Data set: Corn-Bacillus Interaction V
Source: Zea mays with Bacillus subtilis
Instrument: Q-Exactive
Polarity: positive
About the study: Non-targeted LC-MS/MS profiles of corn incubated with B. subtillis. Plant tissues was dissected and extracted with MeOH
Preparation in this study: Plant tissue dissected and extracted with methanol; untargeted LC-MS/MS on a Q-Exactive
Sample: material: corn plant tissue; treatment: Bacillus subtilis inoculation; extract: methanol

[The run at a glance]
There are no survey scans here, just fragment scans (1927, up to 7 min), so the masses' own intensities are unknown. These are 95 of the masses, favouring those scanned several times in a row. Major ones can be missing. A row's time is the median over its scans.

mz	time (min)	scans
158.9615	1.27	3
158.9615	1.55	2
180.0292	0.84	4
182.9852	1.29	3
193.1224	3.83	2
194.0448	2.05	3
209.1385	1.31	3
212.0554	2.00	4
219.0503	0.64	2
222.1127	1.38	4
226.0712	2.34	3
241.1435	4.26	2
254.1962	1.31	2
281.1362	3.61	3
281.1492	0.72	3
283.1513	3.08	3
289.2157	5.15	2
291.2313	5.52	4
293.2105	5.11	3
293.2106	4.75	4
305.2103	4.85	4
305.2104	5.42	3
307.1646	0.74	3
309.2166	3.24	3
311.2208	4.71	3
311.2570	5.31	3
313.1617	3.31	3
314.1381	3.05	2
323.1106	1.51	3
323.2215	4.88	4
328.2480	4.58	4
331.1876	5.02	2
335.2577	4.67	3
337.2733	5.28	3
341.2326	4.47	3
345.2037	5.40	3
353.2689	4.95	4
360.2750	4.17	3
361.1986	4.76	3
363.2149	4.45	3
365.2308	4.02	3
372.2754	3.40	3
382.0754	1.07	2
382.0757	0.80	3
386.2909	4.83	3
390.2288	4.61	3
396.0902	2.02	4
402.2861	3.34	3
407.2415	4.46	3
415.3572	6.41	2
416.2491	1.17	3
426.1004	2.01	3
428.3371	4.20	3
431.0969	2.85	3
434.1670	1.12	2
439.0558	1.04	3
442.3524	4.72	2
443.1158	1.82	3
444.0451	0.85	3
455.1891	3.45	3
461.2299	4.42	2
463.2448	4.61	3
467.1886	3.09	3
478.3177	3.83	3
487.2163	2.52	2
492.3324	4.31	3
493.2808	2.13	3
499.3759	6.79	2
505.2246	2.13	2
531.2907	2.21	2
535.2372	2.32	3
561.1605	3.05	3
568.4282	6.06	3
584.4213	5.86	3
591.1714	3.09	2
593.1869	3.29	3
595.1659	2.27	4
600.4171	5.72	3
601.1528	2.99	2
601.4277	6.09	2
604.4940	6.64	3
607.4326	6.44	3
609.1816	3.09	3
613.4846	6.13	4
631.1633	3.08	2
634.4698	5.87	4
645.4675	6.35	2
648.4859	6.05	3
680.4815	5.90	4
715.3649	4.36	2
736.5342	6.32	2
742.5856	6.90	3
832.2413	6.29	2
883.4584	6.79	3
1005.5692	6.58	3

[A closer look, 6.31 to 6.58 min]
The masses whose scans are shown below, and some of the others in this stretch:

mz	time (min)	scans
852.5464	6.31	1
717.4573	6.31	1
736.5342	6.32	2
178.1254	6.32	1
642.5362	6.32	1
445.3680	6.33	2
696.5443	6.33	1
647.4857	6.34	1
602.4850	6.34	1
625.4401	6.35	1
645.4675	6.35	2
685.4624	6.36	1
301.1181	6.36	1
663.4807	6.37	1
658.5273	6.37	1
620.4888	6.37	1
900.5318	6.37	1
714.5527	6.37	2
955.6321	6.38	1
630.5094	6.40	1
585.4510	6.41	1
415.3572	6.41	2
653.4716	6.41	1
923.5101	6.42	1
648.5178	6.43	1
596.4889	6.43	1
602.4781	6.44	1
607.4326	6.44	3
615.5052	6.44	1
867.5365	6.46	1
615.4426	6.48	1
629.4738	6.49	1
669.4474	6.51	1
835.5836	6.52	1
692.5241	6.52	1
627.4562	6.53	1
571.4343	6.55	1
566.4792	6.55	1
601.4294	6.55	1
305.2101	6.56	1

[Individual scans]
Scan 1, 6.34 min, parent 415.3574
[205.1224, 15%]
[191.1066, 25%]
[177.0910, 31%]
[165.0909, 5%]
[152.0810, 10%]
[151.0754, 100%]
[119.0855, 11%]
Best ion formula, uncertain: C28H47O2+. Estimated probability 0.87. Likely class: Prenol lipids.
Possible structures for C28H46O2 [M+H]+ (probability): CC(C)=CCCC(C)CCCC(C)CCCC1(C)CCc2cc(O)c(C)c(C)c2O1: 0.28 | CC(C)=CCCC(C)CCCC(C)CCCC1(C)CCc2c(C)c(O)cc(C)c2O1: 0.13 | none of these: 0.59
Fragment ions: m/z 119.0855 C9H11+ | m/z 151.0754 C9H11O2+ | m/z 165.0909 C10H13O2+ | m/z 177.0910 C11H13O2+ | m/z 191.1066 C12H15O2+ | m/z 205.1224 C13H17O2+

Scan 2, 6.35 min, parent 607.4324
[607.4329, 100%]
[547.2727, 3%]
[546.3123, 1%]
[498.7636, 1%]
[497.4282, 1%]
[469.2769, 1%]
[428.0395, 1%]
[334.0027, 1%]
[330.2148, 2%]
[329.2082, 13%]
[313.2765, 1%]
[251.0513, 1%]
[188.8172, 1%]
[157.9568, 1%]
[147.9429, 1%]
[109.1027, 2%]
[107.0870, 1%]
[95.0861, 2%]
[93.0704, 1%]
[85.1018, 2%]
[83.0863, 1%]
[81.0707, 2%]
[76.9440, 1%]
Best ion formula, uncertain: C37H60NaO5+.
Fragment ions: m/z 81.0707 C6H9+ | m/z 83.0863 C6H11+ | m/z 85.1018 C6H13+ | m/z 93.0704 C7H9+ | m/z 95.0861 C7H11+ | m/z 329.2082 C19H30NaO3+ | m/z 330.2148 C19H31NaO3+• | m/z 607.4329 C37H60NaO5+ (precursor)

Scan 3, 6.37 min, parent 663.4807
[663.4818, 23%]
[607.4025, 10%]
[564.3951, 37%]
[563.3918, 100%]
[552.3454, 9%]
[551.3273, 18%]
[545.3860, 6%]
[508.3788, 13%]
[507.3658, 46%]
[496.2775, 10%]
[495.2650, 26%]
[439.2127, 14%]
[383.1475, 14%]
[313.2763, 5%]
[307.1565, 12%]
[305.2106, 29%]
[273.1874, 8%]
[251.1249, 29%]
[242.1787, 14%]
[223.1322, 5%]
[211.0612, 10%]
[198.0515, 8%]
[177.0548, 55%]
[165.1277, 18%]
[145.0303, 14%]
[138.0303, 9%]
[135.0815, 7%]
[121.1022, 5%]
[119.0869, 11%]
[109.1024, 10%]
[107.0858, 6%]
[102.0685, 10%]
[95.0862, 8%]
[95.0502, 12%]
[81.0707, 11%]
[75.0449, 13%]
C39H67O8+; most likely C39H66O8 as [M+H]+. No structure assigned. A better scan would help confirm this. Estimated probability 0.90.
Possible structures for C39H66O8 [M+H]+ (probability): COc1cc(C=CC(=O)OCCCCCCCCCCCCCCCCCCCCCCCCCC(=O)OCC(O)CO)ccc1O: 0.37 | none of these: 0.63
Fragment ions: m/z 75.0449 C3H7O2+ | m/z 81.0707 C6H9+ | m/z 95.0862 C7H11+ | m/z 107.0858 C8H11+ | m/z 165.1277 C11H17O+ | m/z 177.0548 C10H9O3+ | m/z 211.0612 C10H11O5+ | m/z 223.1322 C13H19O3+ | m/z 305.2106 C19H29O3+ | m/z 507.3658 C30H51O6+ | m/z 508.3788 C30H52O6+• | m/z 545.3860 C33H53O6+ | m/z 563.3918 C33H55O7+ | m/z 663.4818 C39H67O8+ (precursor)

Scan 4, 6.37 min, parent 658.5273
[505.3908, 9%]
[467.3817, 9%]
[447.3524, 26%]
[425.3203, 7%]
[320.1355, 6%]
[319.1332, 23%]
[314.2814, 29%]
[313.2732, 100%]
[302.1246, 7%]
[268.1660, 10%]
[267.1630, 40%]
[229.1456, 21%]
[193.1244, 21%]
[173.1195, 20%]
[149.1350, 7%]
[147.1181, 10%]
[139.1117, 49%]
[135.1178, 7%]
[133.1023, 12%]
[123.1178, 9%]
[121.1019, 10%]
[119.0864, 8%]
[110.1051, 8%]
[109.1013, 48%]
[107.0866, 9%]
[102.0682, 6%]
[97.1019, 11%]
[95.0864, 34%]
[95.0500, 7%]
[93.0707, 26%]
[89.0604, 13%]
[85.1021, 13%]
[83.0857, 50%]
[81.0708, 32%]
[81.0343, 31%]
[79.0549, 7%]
Fragments with one fitting formula: 123.1178 C9H15+, 119.0864 C9H11+, 109.1013 C8H13+, 97.1019 C7H13+, 95.0864 C7H11+, 95.0500 C6H7O+, 93.0707 C7H9+, 89.0604 C4H9O2+, 85.1021 C6H13+, 83.0857 C6H11+, 81.0708 C6H9+, 81.0343 C5H5O+, 79.0549 C6H7+. No formula scored well. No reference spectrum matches.

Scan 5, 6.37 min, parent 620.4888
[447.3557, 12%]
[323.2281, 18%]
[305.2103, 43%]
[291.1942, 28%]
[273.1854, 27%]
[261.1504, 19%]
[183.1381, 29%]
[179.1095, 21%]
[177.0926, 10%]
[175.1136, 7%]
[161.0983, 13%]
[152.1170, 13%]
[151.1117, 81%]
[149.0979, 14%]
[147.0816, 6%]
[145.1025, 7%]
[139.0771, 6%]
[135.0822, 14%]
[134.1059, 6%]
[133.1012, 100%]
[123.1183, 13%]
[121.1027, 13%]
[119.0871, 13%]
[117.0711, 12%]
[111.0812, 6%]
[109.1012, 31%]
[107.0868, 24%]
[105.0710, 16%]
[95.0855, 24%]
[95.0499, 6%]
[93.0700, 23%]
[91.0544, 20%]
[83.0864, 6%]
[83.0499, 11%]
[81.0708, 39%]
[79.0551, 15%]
Best ion formula, uncertain: C37H66NO6+.
Fragment ions: m/z 79.0551 C6H7+ | m/z 81.0708 C6H9+ | m/z 83.0499 C5H7O+ | m/z 83.0864 C6H11+ | m/z 91.0544 C7H7+ | m/z 93.0700 C7H9+ | m/z 95.0499 C6H7O+ | m/z 95.0855 C7H11+ | m/z 109.1012 C8H13+ | m/z 111.0812 C7H11O+ | m/z 151.1117 C10H15O+ | m/z 183.1381 C11H19O2+ | m/z 261.1504 C19H19N+• | m/z 273.1854 C18H25O2+ | m/z 291.1942 C18H27O3+ | m/z 305.2103 C19H29O3+

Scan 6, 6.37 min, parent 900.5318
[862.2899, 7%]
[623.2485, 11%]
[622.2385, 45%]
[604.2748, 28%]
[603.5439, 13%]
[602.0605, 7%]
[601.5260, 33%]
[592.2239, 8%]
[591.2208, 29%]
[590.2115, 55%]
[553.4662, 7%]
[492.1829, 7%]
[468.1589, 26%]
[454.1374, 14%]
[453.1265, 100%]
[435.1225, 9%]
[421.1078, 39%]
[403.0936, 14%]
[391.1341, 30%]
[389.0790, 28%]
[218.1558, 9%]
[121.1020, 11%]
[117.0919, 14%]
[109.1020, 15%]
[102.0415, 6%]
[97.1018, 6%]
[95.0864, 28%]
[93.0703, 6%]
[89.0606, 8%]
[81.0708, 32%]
Fragments with one fitting formula: 117.0919 C6H13O2+, 109.1020 C8H13+, 97.1018 C7H13+, 95.0864 C7H11+, 93.0703 C7H9+, 89.0606 C4H9O2+, 81.0708 C6H9+. No formula scored well. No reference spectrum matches.

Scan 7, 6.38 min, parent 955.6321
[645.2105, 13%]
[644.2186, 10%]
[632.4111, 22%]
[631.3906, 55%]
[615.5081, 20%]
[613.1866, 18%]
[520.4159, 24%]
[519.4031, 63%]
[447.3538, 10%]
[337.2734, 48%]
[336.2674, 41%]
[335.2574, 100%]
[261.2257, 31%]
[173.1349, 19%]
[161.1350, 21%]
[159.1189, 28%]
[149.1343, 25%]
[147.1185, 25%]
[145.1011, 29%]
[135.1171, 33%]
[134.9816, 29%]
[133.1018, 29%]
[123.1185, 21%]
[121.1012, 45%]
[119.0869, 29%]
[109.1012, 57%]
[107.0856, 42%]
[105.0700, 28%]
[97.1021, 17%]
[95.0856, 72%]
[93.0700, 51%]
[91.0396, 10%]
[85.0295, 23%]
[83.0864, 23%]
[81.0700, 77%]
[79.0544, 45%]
Fragments with one fitting formula: 145.1011 C11H13+, 135.1171 C10H15+, 109.1012 C8H13+, 107.0856 C8H11+, 105.0700 C8H9+, 97.1021 C7H13+, 95.0856 C7H11+, 93.0700 C7H9+, 91.0396 C3H7O3+, 83.0864 C6H11+, 81.0700 C6H9+, 79.0544 C6H7+. No formula scored well. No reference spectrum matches.

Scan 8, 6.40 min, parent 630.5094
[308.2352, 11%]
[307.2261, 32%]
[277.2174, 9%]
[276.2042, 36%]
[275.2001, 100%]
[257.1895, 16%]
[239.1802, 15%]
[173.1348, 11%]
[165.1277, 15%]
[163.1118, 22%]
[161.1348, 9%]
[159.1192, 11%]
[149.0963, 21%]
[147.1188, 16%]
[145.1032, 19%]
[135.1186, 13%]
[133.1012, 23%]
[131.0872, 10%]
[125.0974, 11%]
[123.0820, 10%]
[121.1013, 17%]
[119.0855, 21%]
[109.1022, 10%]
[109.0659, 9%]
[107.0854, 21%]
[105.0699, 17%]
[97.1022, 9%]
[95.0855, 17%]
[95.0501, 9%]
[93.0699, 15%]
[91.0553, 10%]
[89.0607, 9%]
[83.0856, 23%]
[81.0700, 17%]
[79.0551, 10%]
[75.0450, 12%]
C39H68NO5+; most likely C39H64O5 as [M+NH4]+. No structure assigned. Estimated probability 0.77.
Fragment ions: m/z 75.0450 C3H7O2+ | m/z 79.0551 C6H7+ | m/z 81.0700 C6H9+ | m/z 83.0856 C6H11+ | m/z 93.0699 C7H9+ | m/z 95.0501 C6H7O+ | m/z 95.0855 C7H11+ | m/z 105.0699 C8H9+ | m/z 107.0854 C8H11+ | m/z 119.0855 C9H11+ | m/z 149.0963 C10H13O+ | m/z 163.1118 C11H15O+ | m/z 165.1277 C11H17O+ | m/z 239.1802 C18H23+ | m/z 257.1895 C18H25O+ | m/z 275.2001 C18H27O2+ | m/z 277.2174 C18H29O2+ | m/z 307.2261 C19H31O3+ | m/z 308.2352 C19H32O3+•

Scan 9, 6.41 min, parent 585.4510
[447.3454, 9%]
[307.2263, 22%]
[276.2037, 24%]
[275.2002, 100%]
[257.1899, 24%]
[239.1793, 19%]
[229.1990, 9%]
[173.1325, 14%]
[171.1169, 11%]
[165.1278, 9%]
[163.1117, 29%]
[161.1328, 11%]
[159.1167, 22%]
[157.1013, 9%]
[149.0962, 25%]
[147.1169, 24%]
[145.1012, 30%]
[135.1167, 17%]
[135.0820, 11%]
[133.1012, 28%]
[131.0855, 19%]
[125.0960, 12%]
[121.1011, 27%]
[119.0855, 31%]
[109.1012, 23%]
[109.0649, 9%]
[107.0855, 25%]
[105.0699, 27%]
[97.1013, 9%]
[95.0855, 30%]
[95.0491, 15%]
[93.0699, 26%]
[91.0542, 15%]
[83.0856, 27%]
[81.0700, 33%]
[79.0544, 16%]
Best ion formula, uncertain: C37H61O5+.
Fragment ions: m/z 79.0544 C6H7+ | m/z 81.0700 C6H9+ | m/z 83.0856 C6H11+ | m/z 91.0542 C7H7+ | m/z 93.0699 C7H9+ | m/z 95.0491 C6H7O+ | m/z 95.0855 C7H11+ | m/z 97.1013 C7H13+ | m/z 105.0699 C8H9+ | m/z 107.0855 C8H11+ | m/z 109.0649 C7H9O+ | m/z 109.1012 C8H13+ | m/z 119.0855 C9H11+ | m/z 125.0960 C8H13O+ | m/z 131.0855 C10H11+ | m/z 135.1167 C10H15+ | m/z 145.1012 C11H13+ | m/z 147.1169 C11H15+ | m/z 149.0962 C10H13O+ | m/z 157.1013 C12H13+ | m/z 159.1167 C12H15+ | m/z 161.1328 C12H17+ | m/z 163.1117 C11H15O+ | m/z 165.1278 C11H17O+ | m/z 171.1169 C13H15+ | m/z 173.1325 C13H17+ | m/z 239.1793 C18H23+ | m/z 257.1899 C18H25O+ | m/z 275.2002 C18H27O2+ | m/z 307.2263 C19H31O3+ | m/z 447.3454 C28H47O4+

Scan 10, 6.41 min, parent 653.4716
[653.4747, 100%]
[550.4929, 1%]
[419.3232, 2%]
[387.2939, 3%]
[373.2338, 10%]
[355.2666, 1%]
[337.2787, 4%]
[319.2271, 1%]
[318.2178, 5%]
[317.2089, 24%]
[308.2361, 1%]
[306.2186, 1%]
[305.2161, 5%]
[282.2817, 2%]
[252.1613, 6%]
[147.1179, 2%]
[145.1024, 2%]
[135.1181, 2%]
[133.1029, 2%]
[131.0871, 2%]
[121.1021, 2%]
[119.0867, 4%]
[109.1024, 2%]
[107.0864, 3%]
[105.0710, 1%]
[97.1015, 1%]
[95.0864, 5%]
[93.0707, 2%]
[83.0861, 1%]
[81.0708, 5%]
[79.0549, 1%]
Best ion formula, uncertain: C39H66NaO6+.
Fragment ions: m/z 79.0549 C6H7+ | m/z 81.0708 C6H9+ | m/z 83.0861 C6H11+ | m/z 93.0707 C7H9+ | m/z 95.0864 C7H11+ | m/z 97.1015 C7H13+ | m/z 107.0864 C8H11+ | m/z 317.2089 C18H30NaO3+ | m/z 319.2271 C20H31O3+ | m/z 373.2338 C21H34NaO4+ | m/z 653.4747 C39H66NaO6+ (precursor)

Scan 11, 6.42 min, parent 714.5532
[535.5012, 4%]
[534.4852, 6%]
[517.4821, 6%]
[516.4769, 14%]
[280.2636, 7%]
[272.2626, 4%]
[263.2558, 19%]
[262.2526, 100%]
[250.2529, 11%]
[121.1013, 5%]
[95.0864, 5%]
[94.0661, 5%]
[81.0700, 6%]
Tentatively the lipid HexCer 34:2;O3 (C40H75NO9, [M+H]+). Estimated probability 0.51.
Fragment ions: m/z 81.0700 C6H9+ | m/z 94.0661 C6H8N+ | m/z 95.0864 C7H11+ | m/z 250.2529 C17H32N+ | m/z 262.2526 C18H32N+ | m/z 280.2636 C18H34NO+ | m/z 516.4769 C34H62NO2+ | m/z 534.4852 C34H64NO3+

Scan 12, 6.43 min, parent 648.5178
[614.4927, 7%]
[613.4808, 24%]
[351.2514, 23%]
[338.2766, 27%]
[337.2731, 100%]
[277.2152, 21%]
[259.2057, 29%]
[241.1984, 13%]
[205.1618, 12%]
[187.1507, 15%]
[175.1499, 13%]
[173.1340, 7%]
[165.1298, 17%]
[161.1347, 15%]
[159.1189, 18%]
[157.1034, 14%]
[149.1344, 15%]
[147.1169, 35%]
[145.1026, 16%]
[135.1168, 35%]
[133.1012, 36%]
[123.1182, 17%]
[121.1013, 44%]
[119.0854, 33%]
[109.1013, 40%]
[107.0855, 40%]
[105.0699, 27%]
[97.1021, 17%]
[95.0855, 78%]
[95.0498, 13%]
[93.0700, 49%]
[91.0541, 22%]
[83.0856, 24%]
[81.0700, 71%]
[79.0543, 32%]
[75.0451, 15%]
Best ion formula, uncertain: C39H70NO6+.
Fragment ions: m/z 75.0451 C3H7O2+ | m/z 79.0543 C6H7+ | m/z 81.0700 C6H9+ | m/z 83.0856 C6H11+ | m/z 91.0541 C7H7+ | m/z 93.0700 C7H9+ | m/z 95.0498 C6H7O+ | m/z 95.0855 C7H11+ | m/z 97.1021 C7H13+ | m/z 105.0699 C8H9+ | m/z 107.0855 C8H11+ | m/z 109.1013 C8H13+ | m/z 119.0854 C9H11+ | m/z 135.1168 C10H15+ | m/z 147.1169 C11H15+ | m/z 259.2057 C18H27O+ | m/z 277.2152 C18H29O2+ | m/z 337.2731 C21H37O3+ | m/z 351.2514 C21H35O4+ | m/z 613.4808 C39H65O5+ loss of H2O + NH3

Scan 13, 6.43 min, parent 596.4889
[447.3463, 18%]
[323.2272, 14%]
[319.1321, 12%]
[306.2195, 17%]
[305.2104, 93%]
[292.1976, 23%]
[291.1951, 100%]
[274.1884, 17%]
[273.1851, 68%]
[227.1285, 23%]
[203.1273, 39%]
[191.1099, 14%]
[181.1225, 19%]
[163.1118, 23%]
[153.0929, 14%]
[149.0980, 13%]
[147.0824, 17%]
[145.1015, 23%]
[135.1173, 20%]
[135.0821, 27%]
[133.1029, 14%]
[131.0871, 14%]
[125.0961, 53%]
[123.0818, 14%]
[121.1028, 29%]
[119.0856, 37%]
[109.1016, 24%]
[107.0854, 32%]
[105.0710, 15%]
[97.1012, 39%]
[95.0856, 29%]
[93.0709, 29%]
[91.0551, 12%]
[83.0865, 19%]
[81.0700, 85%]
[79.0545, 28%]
Fragments with one fitting formula: 145.1015 C11H13+, 135.1173 C10H15+, 119.0856 C9H11+, 109.1016 C8H13+, 107.0854 C8H11+, 97.1012 C7H13+, 95.0856 C7H11+, 91.0551 C7H7+, 81.0700 C6H9+, 79.0545 C6H7+. No formula scored well. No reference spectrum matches.

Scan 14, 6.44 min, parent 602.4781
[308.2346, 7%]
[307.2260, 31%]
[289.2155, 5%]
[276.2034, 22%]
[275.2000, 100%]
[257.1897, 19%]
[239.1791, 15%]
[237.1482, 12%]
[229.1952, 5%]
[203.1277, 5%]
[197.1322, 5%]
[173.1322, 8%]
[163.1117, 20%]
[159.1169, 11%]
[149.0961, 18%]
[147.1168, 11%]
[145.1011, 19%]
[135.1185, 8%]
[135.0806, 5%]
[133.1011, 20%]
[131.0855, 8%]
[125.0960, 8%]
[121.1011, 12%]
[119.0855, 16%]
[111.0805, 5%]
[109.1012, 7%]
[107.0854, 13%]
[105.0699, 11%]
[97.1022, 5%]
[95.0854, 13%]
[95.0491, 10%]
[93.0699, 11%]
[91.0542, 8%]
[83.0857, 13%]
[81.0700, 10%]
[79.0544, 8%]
Best ion formula, uncertain: C37H64NO5+. Estimated probability 0.56.
Fragment ions: m/z 79.0544 C6H7+ | m/z 81.0700 C6H9+ | m/z 83.0857 C6H11+ | m/z 91.0542 C7H7+ | m/z 93.0699 C7H9+ | m/z 95.0491 C6H7O+ | m/z 95.0854 C7H11+ | m/z 105.0699 C8H9+ | m/z 107.0854 C8H11+ | m/z 109.1012 C8H13+ | m/z 111.0805 C7H11O+ | m/z 119.0855 C9H11+ | m/z 125.0960 C8H13O+ | m/z 131.0855 C10H11+ | m/z 135.0806 C9H11O+ | m/z 145.1011 C11H13+ | m/z 147.1168 C11H15+ | m/z 149.0961 C10H13O+ | m/z 159.1169 C12H15+ | m/z 163.1117 C11H15O+ | m/z 173.1322 C13H17+ | m/z 197.1322 C15H17+ | m/z 203.1277 C10H19O4+ | m/z 229.1952 C17H25+ | m/z 237.1482 C14H21O3+ | m/z 239.1791 C18H23+ | m/z 257.1897 C18H25O+ | m/z 275.2000 C18H27O2+ | m/z 289.2155 C19H29O2+ | m/z 307.2260 C19H31O3+

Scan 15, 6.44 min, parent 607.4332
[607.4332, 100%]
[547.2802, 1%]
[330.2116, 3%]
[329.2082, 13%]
Best ion formula, uncertain: C37H60NaO5+.
Fragment ions: m/z 329.2082 C19H30NaO3+ | m/z 607.4332 C37H60NaO5+ (precursor)

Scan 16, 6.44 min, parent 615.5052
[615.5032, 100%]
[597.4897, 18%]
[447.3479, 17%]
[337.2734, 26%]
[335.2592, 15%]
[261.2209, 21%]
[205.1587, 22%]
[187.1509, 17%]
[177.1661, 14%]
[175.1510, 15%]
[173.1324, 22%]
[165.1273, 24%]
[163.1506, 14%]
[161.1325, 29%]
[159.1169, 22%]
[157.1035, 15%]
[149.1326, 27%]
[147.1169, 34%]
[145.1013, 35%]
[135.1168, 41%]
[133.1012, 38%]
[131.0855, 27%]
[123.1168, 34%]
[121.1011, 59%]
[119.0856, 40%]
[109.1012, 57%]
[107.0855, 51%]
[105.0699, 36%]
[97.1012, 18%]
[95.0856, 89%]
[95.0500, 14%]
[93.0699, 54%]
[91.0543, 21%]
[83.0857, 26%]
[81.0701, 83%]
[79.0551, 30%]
Fragments with one fitting formula: 173.1324 C13H17+, 161.1325 C12H17+, 159.1169 C12H15+, 149.1326 C11H17+, 147.1169 C11H15+, 145.1013 C11H13+, 135.1168 C10H15+, 131.0855 C10H11+, 123.1168 C9H15+, 119.0856 C9H11+, 109.1012 C8H13+, 107.0855 C8H11+, 105.0699 C8H9+, 97.1012 C7H13+, 95.0856 C7H11+, 95.0500 C6H7O+, 93.0699 C7H9+, 91.0543 C7H7+, 83.0857 C6H11+, 81.0701 C6H9+, 79.0551 C6H7+. No formula scored well. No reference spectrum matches.

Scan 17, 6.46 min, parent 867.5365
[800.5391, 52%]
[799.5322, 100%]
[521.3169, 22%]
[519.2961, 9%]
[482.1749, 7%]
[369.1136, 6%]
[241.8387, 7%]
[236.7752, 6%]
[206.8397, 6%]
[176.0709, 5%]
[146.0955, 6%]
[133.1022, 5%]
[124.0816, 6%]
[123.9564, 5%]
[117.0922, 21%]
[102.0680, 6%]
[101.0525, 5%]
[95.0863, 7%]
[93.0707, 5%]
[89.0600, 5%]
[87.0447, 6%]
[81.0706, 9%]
Fragments with one fitting formula: 146.0955 C10H12N+, 95.0863 C7H11+, 89.0600 C4H9O2+, 87.0447 C4H7O2+, 81.0706 C6H9+. No formula scored well. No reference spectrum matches.

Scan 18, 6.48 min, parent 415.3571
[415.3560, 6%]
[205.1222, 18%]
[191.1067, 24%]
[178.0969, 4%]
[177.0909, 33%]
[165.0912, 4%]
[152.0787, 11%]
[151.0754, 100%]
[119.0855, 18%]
Best ion formula, uncertain: C28H47O2+. Estimated probability 0.87.
Possible structures for C28H46O2 [M+H]+ (probability): CC(C)=CCCC(C)CCCC(C)CCCC1(C)CCc2cc(O)c(C)c(C)c2O1: 0.28 | CC(C)=CCCC(C)CCCC(C)CCCC1(C)CCc2c(C)c(O)cc(C)c2O1: 0.13 | none of these: 0.59
Fragment ions: m/z 119.0855 C9H11+ | m/z 151.0754 C9H11O2+ | m/z 165.0912 C10H13O2+ | m/z 177.0909 C11H13O2+ | m/z 191.1067 C12H15O2+ | m/z 205.1222 C13H17O2+ | m/z 415.3560 C28H47O2+ (precursor)

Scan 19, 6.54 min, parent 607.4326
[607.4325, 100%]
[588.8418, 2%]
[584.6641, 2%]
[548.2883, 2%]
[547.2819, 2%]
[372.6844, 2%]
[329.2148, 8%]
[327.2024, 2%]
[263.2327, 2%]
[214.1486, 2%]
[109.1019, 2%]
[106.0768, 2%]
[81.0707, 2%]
Fragments with one fitting formula: 109.1019 C8H13+, 81.0707 C6H9+. No formula scored well. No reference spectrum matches.

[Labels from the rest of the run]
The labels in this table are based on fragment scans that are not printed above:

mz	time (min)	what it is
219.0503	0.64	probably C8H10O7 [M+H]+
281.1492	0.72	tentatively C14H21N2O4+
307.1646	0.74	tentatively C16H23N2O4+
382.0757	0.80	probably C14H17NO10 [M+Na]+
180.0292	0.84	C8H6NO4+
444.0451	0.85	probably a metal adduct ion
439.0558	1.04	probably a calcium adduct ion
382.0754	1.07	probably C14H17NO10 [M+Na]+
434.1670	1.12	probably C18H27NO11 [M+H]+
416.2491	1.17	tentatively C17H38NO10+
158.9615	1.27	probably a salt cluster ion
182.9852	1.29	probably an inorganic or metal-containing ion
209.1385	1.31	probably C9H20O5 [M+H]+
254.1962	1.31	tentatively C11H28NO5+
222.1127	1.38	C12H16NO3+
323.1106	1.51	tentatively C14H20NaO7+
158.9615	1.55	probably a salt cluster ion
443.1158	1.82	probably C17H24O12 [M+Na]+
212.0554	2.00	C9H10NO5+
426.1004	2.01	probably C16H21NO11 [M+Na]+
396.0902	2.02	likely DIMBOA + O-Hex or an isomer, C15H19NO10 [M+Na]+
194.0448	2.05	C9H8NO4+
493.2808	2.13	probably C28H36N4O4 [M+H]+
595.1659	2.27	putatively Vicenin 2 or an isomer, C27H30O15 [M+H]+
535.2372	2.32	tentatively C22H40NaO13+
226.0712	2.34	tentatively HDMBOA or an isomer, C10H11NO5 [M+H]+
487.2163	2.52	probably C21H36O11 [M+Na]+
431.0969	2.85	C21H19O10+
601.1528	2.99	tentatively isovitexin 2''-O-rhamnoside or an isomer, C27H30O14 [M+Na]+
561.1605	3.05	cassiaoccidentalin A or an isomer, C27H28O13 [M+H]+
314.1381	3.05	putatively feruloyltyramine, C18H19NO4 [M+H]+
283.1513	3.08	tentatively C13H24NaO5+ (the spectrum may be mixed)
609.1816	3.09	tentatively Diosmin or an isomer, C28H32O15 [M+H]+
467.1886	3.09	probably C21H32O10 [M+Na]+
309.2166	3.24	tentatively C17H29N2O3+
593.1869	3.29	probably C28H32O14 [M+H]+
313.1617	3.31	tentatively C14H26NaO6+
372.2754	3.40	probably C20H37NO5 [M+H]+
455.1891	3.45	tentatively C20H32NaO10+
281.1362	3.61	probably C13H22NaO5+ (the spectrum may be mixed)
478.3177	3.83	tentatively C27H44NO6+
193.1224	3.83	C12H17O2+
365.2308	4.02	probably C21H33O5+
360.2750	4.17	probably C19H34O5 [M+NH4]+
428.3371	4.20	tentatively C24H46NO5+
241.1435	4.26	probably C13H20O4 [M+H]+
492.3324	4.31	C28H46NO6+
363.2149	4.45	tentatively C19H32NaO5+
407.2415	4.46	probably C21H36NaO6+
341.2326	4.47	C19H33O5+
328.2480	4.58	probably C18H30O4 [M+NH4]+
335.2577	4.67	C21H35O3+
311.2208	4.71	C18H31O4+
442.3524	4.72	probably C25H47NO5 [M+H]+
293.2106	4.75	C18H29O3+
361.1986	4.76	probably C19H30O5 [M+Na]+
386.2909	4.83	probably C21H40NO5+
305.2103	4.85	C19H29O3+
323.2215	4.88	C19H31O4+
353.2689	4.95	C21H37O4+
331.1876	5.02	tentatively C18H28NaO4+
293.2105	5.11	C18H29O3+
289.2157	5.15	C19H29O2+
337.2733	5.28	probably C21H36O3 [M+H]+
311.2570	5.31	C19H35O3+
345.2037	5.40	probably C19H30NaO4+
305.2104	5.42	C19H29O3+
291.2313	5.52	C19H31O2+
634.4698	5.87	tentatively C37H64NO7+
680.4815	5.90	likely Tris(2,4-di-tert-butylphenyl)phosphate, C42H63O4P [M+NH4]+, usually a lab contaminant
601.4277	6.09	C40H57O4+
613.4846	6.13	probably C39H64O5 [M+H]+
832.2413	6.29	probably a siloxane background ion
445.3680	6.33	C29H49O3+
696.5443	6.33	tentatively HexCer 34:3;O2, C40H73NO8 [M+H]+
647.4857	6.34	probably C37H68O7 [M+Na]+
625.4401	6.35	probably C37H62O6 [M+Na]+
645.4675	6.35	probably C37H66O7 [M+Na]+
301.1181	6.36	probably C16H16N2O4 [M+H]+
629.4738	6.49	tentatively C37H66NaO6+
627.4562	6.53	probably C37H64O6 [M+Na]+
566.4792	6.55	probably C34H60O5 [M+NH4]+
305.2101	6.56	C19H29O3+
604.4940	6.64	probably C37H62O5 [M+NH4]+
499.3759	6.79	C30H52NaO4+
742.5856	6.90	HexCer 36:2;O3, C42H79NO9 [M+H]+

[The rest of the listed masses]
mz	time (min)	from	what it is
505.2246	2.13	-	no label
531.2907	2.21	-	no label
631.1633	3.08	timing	probably [M+Na]+ of the molecule that gives 609.1816 (tentatively Diosmin or an isomer)
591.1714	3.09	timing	probably [M+H-H2O]+ of the molecule that gives 609.1816 (tentatively Diosmin or an isomer)
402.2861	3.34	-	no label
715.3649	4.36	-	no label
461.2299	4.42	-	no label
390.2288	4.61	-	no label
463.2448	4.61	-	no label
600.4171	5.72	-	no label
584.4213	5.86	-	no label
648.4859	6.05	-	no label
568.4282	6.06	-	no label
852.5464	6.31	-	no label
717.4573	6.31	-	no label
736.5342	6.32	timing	probably [M+Na]+ of the molecule that gives 714.5527 (tentatively HexCer 34:2;O3)
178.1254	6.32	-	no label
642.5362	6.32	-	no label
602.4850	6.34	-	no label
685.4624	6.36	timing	probably [M+Na]+ of the molecule that gives 663.4807 (C39H66O8)
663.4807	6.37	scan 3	probably C39H66O8 [M+H]+
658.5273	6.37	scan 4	no label
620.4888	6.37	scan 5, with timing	probably [M+NH4]+ of the molecule that gives 625.4401 (C37H62O6)
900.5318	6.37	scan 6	no label
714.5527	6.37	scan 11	tentatively HexCer 34:2;O3, C40H75NO9 [M+H]+
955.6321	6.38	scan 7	no label
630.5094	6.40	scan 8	probably C39H64O5 [M+NH4]+
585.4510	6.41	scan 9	tentatively C37H61O5+
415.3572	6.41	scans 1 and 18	tentatively C28H47O2+
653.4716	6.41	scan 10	tentatively C39H66NaO6+
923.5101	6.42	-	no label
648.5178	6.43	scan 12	tentatively C39H70NO6+
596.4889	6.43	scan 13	no label
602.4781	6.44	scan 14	tentatively C37H64NO5+
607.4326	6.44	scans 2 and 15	tentatively C37H60NaO5+
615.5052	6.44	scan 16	no label
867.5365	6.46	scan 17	no label
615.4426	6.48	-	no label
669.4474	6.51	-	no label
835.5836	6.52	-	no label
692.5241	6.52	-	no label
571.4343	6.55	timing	probably [M+Na]+ of the molecule that gives 566.4792 (C34H60O5)
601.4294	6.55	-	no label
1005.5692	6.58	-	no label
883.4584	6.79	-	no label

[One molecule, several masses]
- At 3.09 min, 3 masses probably come from one molecule, tentatively Diosmin or an isomer (C28H32O15): 609.1816 [M+H]+, 631.1633 [M+Na]+ and 591.1714 [M+H-H2O]+.
- At 6.35 min, 2 masses probably come from one molecule, C37H62O6: 625.4401 [M+Na]+ and 620.4888 [M+NH4]+.
- At 6.37 min, 2 masses probably come from one molecule, C39H66O8: 663.4807 [M+H]+ and 685.4624 [M+Na]+.
- At 6.37 min, 2 masses probably come from one molecule, tentatively HexCer 34:2;O3 (C40H75NO9): 714.5527 [M+H]+ and 736.5342 [M+Na]+.
- At 6.55 min, 2 masses probably come from one molecule, C34H60O5: 566.4792 [M+NH4]+ and 571.4343 [M+Na]+.